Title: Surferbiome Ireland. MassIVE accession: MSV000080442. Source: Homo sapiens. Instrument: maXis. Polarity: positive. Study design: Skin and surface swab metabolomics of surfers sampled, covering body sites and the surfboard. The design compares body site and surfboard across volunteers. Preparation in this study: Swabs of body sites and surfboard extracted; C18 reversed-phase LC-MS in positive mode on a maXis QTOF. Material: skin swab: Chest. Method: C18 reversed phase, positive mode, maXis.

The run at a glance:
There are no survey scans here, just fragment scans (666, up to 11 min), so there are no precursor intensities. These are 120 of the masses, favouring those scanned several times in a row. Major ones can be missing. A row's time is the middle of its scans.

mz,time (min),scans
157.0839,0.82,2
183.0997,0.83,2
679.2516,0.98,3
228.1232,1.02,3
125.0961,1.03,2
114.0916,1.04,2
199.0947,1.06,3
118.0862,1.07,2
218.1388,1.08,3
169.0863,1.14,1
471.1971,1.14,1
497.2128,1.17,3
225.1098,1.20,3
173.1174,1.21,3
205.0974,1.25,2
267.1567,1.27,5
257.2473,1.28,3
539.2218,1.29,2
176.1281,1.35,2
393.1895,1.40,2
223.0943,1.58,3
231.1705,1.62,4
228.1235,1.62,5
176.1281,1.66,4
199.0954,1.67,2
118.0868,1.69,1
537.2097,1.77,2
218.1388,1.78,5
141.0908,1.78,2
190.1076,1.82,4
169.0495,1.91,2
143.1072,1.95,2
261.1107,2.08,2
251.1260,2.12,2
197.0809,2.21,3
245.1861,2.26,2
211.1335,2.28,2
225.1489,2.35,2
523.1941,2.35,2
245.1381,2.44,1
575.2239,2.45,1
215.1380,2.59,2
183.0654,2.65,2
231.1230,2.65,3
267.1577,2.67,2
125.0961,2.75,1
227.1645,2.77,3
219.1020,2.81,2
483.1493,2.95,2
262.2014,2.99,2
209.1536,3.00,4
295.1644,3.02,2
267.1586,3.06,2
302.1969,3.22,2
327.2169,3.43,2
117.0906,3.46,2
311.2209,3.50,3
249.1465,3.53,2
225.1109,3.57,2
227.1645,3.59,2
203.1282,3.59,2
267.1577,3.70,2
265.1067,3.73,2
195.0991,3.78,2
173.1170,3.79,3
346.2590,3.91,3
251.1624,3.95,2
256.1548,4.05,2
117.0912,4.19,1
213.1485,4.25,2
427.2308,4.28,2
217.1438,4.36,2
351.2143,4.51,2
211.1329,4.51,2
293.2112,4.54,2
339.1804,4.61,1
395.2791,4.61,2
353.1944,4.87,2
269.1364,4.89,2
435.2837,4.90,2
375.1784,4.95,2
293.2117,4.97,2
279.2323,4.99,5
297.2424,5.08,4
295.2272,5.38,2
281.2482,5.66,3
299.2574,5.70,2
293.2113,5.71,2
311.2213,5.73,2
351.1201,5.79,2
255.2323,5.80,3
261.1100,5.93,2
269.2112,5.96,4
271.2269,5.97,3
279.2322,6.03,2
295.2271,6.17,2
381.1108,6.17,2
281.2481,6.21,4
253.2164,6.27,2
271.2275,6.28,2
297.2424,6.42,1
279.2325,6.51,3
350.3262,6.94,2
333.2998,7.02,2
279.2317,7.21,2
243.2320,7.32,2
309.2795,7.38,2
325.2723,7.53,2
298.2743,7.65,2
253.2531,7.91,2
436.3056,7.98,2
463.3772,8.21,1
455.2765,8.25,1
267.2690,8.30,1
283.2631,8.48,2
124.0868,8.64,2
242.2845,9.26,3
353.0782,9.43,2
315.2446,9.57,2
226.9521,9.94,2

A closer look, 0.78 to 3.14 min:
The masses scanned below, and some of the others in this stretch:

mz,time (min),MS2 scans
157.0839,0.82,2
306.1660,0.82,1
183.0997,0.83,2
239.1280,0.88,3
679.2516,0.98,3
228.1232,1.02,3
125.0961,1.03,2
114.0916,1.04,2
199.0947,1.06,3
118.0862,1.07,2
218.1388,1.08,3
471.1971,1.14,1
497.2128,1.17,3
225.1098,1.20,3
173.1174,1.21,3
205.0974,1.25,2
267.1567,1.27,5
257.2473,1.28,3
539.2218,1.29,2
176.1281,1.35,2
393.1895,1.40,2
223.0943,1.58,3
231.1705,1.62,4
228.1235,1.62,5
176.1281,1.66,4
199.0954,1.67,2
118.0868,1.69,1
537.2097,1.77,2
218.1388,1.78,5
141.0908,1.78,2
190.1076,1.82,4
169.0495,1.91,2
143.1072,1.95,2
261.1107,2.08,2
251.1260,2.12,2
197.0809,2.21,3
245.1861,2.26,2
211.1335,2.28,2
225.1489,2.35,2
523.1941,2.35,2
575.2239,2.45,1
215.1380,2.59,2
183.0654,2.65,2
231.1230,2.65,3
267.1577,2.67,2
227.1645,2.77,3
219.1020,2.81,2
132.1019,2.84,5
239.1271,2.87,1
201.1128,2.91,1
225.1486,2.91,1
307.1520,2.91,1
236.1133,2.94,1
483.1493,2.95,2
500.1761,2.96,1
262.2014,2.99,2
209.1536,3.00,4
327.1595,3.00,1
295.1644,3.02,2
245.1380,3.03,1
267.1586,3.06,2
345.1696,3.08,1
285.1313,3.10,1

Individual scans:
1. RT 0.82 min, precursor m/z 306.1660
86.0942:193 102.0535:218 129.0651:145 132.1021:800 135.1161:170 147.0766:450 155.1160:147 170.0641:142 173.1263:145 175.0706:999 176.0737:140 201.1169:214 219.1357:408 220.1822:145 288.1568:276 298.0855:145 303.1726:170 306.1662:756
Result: Best ion formula, uncertain: C12H24N3O6+.

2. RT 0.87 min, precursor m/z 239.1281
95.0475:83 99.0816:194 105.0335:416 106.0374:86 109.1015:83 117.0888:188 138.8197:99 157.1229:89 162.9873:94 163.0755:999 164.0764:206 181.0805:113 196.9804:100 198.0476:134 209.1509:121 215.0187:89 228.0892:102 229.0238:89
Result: Likely formula C13H18O4 ([M+H]+, ion C13H19O4+). (p = 0.90). Class: Benzene and substituted derivatives.
Peaks:
- 105.0335: C7H5O+
- 109.1015: C8H13+
- 157.1229: C9H17O2+ (C4H2O2 lost)
- 163.0755: C10H11O2+ (C3H8O2 lost)
Candidates for C13H18O4 [M+H]+, with the chance of each:
- 1-(2-hydroxypropoxy)propan-2-yl benzoate, CC(O)COCC(C)OC(=O)c1ccccc1 0.38
- 1-(1-hydroxypropan-2-yloxy)propan-2-yl benzoate, CC(CO)OCC(C)OC(=O)c1ccccc1 0.08
- other 0.54

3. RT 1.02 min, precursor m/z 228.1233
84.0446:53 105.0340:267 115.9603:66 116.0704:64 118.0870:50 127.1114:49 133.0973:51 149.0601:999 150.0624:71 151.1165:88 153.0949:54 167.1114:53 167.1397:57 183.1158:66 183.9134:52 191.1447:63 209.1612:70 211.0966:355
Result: Ion formula C11H18NO4+; adduct and structure open. (p = 0.98).
Peaks:
- 84.0446: C4H6NO+
- 105.0340: C7H5O+
- 116.0704: C5H10NO2+
- 118.0870: C5H12NO2+
- 127.1114: C8H15O+
- 149.0601: C9H9O2+
- 211.0966: C11H15O4+ (NH3 lost)

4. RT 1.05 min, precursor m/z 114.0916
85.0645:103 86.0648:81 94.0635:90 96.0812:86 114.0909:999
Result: Likely formula C6H11NO ([M+H]+, ion C6H12NO+). (p = 0.93).
Peaks:
- 85.0645: C5H9O+ (CH3N lost)
- 96.0812: C6H10N+ (H2O lost)
- 114.0909: C6H12NO+ (precursor)
Candidates for C6H11NO [M+H]+, with the chance of each:
- 3-azabicyclo[4.1.0]heptan-6-ol, OC12CCNCC1C2 0.04
- 4-methylidenepiperidin-3-ol, C=C1CCNCC1O 0.04
- 1-oxa-7-azaspiro[3.4]octane, C1CC2(CCO2)CN1 0.04
- other 0.88

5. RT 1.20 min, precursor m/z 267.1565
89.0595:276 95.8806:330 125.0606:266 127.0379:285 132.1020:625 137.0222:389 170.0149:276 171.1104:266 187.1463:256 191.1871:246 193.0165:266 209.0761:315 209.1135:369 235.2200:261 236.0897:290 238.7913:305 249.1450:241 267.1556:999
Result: Precursor loses H2O to 249.1450. By mass alone: 89.0595 C4H9O2+. Formula: undetermined. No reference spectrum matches.

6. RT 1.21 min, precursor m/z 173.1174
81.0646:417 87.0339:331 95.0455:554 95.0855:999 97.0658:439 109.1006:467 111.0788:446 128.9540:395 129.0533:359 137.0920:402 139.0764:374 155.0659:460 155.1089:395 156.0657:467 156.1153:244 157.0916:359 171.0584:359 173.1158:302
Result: Ion formula C9H17O3+; adduct and structure open.

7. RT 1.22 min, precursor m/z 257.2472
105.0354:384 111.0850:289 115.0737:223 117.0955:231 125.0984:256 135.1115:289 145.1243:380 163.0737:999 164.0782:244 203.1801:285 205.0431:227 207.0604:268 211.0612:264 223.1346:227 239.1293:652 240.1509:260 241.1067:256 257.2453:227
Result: Best ion formula, uncertain: C16H33O2+. This scan alone may not settle the call. Much of the strong signal is not assigned to this ion.

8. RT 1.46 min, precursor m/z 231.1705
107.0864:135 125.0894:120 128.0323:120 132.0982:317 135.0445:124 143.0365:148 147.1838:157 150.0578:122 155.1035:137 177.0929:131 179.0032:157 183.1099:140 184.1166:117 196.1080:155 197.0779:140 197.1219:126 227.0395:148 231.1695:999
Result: Best ion formula, uncertain: C11H23N2O3+. This scan alone may not settle the call. Much of the strong signal is not assigned to this ion.

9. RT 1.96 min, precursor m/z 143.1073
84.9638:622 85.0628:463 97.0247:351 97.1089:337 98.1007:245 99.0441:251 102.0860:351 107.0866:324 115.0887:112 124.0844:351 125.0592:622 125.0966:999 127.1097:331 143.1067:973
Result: Likely formula C8H14O2 ([M+H]+, ion C8H15O2+). Much of the strong signal is not assigned to this ion.

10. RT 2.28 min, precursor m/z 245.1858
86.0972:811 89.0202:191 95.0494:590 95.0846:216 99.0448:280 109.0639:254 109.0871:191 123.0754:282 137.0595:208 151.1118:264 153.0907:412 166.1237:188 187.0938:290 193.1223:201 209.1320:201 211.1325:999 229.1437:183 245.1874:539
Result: Ranked ion formulas (unconfirmed): C12H25N2O3+, score 0.61. If right, neutral C12H24N2O3, [M+H]+. Under C12H25N2O3+: fragment formulas: 153.0907 C9H13O2+, 151.1118 C10H15O+, 123.0754 C3H11N2O3+, 109.0639 C7H9O+, 99.0448 C5H7O2+, 95.0846 C7H11+, 95.0494 C6H7O+, 86.0972 C5H12N+. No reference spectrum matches.

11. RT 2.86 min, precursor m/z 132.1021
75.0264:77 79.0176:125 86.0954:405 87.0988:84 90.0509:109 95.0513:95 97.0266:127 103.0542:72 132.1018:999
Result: Likely formula C6H13NO2 ([M+H]+, ion C6H14NO2+).

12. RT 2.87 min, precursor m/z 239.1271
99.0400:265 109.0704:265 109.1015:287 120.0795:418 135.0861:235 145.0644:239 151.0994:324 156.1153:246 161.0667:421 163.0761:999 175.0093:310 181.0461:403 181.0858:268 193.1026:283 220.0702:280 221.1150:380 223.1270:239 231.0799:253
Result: Precursor loses H2O to 221.1150. By mass alone: 109.1015 C8H13+. Formula: undetermined. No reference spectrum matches.

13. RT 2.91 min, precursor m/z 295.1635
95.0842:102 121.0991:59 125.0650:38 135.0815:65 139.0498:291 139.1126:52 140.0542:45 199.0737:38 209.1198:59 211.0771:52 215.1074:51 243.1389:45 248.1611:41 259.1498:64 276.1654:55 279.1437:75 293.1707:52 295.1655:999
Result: By mass alone: 139.1126 C9H15O+, 139.0498 C6H7N2O2+. Formula: undetermined. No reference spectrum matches.

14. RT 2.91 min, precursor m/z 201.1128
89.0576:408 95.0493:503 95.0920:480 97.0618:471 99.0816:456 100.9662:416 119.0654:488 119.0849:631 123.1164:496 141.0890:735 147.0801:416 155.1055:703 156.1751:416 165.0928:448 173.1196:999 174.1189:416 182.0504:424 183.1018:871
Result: Likely formula C10H16O4 ([M+H]+, ion C10H17O4+).

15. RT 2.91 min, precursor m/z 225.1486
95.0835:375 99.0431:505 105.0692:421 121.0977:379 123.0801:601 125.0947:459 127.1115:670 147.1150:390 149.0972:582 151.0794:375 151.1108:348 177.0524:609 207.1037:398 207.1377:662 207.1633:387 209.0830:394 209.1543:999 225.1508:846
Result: Precursor loses H2O to 207.1377. Ranked ion formulas (unconfirmed): C13H21O3+, score 0.87. Under C13H21O3+: fragments: 207.1377 C13H19O2+, 151.1108 C10H15O+, 127.1115 C8H15O+, 123.0801 C8H11O+, 105.0692 C8H9+, 99.0431 C5H7O2+. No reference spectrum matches.

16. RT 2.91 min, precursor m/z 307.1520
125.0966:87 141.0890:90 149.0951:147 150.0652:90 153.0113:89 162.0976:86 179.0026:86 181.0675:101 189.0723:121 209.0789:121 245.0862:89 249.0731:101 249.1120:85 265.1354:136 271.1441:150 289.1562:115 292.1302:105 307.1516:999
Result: Best ion formula, uncertain: C15H24NaO5+. This scan alone may not settle the call.

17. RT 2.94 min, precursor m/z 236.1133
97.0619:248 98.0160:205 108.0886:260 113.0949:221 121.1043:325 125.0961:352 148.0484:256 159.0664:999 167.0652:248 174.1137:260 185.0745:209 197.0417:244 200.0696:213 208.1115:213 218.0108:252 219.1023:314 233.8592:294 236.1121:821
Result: Best ion formula, uncertain: C9H18NO6+. This scan alone may not settle the call. Much of the strong signal is not assigned to this ion.

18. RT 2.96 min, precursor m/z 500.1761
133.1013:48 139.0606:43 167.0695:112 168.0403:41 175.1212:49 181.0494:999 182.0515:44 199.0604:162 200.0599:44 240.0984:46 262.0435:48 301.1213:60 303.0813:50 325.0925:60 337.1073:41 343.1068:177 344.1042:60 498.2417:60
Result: Best ion formula, uncertain: C22H30NO12+. (p = 0.68).
Peaks:
- 133.1013: C10H13+
- 139.0606: C4H11O5+
- 167.0695: C9H11O3+
- 181.0494: C9H9O4+
- 199.0604: C9H11O5+
- 301.1213: C21H17O2+
- 325.0925: C15H17O8+
- 337.1073: C20H17O5+
Candidates for C22H26O12 [M+NH4]+, with the chance of each:
- 4-Hydroxy-2-methoxyphenol 1-O-(6-O-syringoyl)glucoside, COc1cc(O)ccc1OC1OC(COC(=O)c2cc(OC)c(O)c(OC)c2)C(O)C(O)C1O 0.37
- COc1cc(OC2OC(COC(=O)c3cc(OC)c(O)c(OC)c3)C(O)C(O)C2O)ccc1O 0.11
- COc1ccc(OC2OC(COC(=O)c3cc(OC)c(O)c(OC)c3)C(O)C(O)C2O)c(O)c1 0.07
- other 0.45

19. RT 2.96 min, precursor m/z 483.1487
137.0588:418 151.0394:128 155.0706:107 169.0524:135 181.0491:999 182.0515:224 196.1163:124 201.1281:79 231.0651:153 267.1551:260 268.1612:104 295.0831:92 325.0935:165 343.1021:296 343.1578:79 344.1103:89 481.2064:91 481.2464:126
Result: By mass alone: 155.0706 C8H11O3+. Formula: undetermined. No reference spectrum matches.

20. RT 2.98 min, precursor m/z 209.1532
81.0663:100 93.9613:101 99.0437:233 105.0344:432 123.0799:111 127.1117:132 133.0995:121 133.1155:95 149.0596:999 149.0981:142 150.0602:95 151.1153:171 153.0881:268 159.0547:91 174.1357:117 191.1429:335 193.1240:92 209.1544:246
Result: Best ion formula, uncertain: C13H21O2+. Much of the strong signal is not assigned to this ion.

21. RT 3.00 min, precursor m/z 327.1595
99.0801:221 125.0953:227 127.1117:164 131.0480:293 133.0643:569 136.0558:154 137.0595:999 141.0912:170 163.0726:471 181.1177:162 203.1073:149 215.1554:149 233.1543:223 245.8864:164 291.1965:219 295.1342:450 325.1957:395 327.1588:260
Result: Ion formula C20H23O4+; adduct and structure open.

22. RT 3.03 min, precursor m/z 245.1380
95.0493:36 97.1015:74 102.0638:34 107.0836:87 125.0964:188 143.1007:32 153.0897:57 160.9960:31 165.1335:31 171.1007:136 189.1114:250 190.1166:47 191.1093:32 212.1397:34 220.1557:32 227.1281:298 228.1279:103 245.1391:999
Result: Ion formula C12H21O5+; adduct and structure open. (p = 0.96).
Peaks:
- 95.0493: C6H7O+
- 97.1015: C7H13+
- 125.0964: C8H13O+
- 171.1007: C9H15O3+ (C3H6O2 lost)
- 189.1114: C9H17O4+ (C3H4O lost)
- 227.1281: C12H19O4+ (H2O lost)
- 245.1391: C12H21O5+ (precursor)

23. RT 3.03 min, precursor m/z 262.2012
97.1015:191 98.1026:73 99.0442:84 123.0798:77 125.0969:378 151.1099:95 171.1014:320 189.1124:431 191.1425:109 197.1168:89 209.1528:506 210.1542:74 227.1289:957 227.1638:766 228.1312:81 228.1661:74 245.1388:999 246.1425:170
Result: Best ion formula, uncertain: C13H28NO4+.

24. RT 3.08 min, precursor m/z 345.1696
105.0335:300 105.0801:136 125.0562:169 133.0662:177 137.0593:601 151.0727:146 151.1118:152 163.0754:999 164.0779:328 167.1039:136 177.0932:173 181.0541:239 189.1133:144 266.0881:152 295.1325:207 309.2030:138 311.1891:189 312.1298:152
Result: Ion formula C20H25O5+; adduct and structure open. Much of the strong signal is not assigned to this ion.

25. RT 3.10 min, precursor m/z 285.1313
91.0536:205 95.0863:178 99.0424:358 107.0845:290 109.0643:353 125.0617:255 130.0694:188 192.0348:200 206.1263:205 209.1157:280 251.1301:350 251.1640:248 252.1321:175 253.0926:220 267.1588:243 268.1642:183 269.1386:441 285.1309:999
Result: Best ion formula, uncertain: C12H22NaO6+. This scan alone may not settle the call. Much of the strong signal is not assigned to this ion.

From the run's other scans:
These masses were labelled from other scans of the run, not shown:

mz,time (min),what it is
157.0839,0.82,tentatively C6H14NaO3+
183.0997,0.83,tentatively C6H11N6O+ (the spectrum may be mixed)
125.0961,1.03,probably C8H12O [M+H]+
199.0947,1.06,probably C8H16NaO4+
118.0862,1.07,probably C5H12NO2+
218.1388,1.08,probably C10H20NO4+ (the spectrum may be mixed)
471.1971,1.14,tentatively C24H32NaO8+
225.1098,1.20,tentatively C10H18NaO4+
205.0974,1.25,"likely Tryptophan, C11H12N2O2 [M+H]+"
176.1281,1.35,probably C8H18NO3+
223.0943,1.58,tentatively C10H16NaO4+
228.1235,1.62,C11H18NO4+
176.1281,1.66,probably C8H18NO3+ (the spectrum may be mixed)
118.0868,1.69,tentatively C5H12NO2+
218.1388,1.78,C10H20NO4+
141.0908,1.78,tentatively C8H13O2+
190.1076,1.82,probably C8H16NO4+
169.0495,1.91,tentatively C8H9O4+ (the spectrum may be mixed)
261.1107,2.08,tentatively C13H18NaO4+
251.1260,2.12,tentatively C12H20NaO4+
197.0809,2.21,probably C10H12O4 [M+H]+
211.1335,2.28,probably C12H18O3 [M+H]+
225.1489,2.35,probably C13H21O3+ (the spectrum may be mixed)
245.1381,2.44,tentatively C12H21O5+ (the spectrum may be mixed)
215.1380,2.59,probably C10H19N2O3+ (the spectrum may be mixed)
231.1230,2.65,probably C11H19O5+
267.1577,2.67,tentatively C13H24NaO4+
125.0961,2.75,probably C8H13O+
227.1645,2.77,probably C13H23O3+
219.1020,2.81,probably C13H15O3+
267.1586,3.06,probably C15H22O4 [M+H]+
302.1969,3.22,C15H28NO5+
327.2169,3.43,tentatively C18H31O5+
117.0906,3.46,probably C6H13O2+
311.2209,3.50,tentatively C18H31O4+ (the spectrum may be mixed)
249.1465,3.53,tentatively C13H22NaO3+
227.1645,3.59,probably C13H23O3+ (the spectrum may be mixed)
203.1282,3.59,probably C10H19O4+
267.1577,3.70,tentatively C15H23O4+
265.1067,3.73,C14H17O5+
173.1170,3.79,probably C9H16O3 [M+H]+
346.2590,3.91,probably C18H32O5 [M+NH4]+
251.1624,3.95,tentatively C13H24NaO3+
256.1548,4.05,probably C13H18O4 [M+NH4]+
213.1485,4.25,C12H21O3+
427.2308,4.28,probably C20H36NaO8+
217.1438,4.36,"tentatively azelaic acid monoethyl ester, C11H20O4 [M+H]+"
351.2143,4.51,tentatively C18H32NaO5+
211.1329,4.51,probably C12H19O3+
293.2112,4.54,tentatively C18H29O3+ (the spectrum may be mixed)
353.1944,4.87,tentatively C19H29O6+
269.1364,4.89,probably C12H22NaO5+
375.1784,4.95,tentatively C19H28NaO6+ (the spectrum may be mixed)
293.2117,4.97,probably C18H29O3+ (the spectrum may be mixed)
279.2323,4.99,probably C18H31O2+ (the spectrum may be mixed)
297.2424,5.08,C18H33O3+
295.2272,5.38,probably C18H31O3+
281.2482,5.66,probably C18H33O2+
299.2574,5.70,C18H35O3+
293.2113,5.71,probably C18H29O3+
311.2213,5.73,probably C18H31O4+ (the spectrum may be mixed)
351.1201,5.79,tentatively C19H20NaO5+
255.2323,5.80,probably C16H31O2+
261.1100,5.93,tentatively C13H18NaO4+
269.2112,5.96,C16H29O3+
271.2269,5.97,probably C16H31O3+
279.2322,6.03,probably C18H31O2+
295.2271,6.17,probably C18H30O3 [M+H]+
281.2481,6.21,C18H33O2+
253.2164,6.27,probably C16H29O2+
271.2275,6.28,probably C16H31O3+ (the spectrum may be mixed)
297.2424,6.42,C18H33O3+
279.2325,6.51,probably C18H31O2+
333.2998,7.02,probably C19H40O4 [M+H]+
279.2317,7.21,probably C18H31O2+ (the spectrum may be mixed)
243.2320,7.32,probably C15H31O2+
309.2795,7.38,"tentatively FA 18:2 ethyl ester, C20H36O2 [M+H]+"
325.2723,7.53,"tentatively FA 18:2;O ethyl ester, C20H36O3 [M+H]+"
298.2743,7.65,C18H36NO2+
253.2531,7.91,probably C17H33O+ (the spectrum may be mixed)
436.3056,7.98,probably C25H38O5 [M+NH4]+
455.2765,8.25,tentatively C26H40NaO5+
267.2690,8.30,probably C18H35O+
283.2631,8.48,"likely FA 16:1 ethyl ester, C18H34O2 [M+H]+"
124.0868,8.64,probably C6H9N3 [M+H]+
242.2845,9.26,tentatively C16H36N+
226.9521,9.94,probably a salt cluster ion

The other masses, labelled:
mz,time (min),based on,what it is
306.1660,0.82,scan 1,tentatively C12H24N3O6+
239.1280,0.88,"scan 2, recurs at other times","probably C13H18O4 [M+H]+ (perhaps background, or a peak's tail)"
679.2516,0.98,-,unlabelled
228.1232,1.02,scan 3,C11H18NO4+
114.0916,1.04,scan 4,probably C6H11NO [M+H]+
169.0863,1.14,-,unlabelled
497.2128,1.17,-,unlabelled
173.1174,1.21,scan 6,probably C9H17O3+
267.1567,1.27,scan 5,unlabelled
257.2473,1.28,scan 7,tentatively C16H33O2+ (the spectrum may be mixed)
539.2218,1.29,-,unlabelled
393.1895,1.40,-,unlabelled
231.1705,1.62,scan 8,tentatively C11H23N2O3+ (the spectrum may be mixed)
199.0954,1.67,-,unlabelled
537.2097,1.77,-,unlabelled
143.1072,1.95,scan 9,probably C8H14O2 [M+H]+ (the spectrum may be mixed)
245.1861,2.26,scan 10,unlabelled
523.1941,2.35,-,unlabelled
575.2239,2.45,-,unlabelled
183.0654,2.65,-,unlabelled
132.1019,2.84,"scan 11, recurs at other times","probably C6H13NO2 [M+H]+ (perhaps background, or a peak's tail)"
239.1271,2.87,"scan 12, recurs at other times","unlabelled (perhaps background, or a peak's tail)"
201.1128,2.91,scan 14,probably C10H16O4 [M+H]+
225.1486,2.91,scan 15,unlabelled
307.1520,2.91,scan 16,tentatively C15H24NaO5+
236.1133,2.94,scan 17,tentatively C9H18NO6+ (the spectrum may be mixed)
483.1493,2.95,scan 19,unlabelled
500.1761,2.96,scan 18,tentatively C22H30NO12+
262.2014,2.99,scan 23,tentatively C13H28NO4+
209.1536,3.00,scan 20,tentatively C13H21O2+ (the spectrum may be mixed)
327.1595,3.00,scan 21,probably C20H23O4+
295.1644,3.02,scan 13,unlabelled
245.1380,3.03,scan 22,C12H21O5+
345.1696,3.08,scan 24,probably C20H25O5+ (the spectrum may be mixed)
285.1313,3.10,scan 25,tentatively C12H22NaO6+ (the spectrum may be mixed)
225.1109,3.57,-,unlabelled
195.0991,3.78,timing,probably [M+Na]+ of the molecule that gives 173.1170 (C9H16O3)
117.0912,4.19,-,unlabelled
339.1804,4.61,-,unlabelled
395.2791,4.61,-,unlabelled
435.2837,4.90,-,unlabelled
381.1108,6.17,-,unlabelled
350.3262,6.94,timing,probably [M+NH4]+ of the molecule that gives 333.2998 (C19H40O4)
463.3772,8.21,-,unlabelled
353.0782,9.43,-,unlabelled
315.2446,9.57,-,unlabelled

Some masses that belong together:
- At 3.79 min, 2 masses probably come from one molecule, C9H16O3: 173.1170 [M+H]+ and 195.0991 [M+Na]+.
- At 7.02 min, 2 masses probably come from one molecule, C19H40O4: 333.2998 [M+H]+ and 350.3262 [M+NH4]+.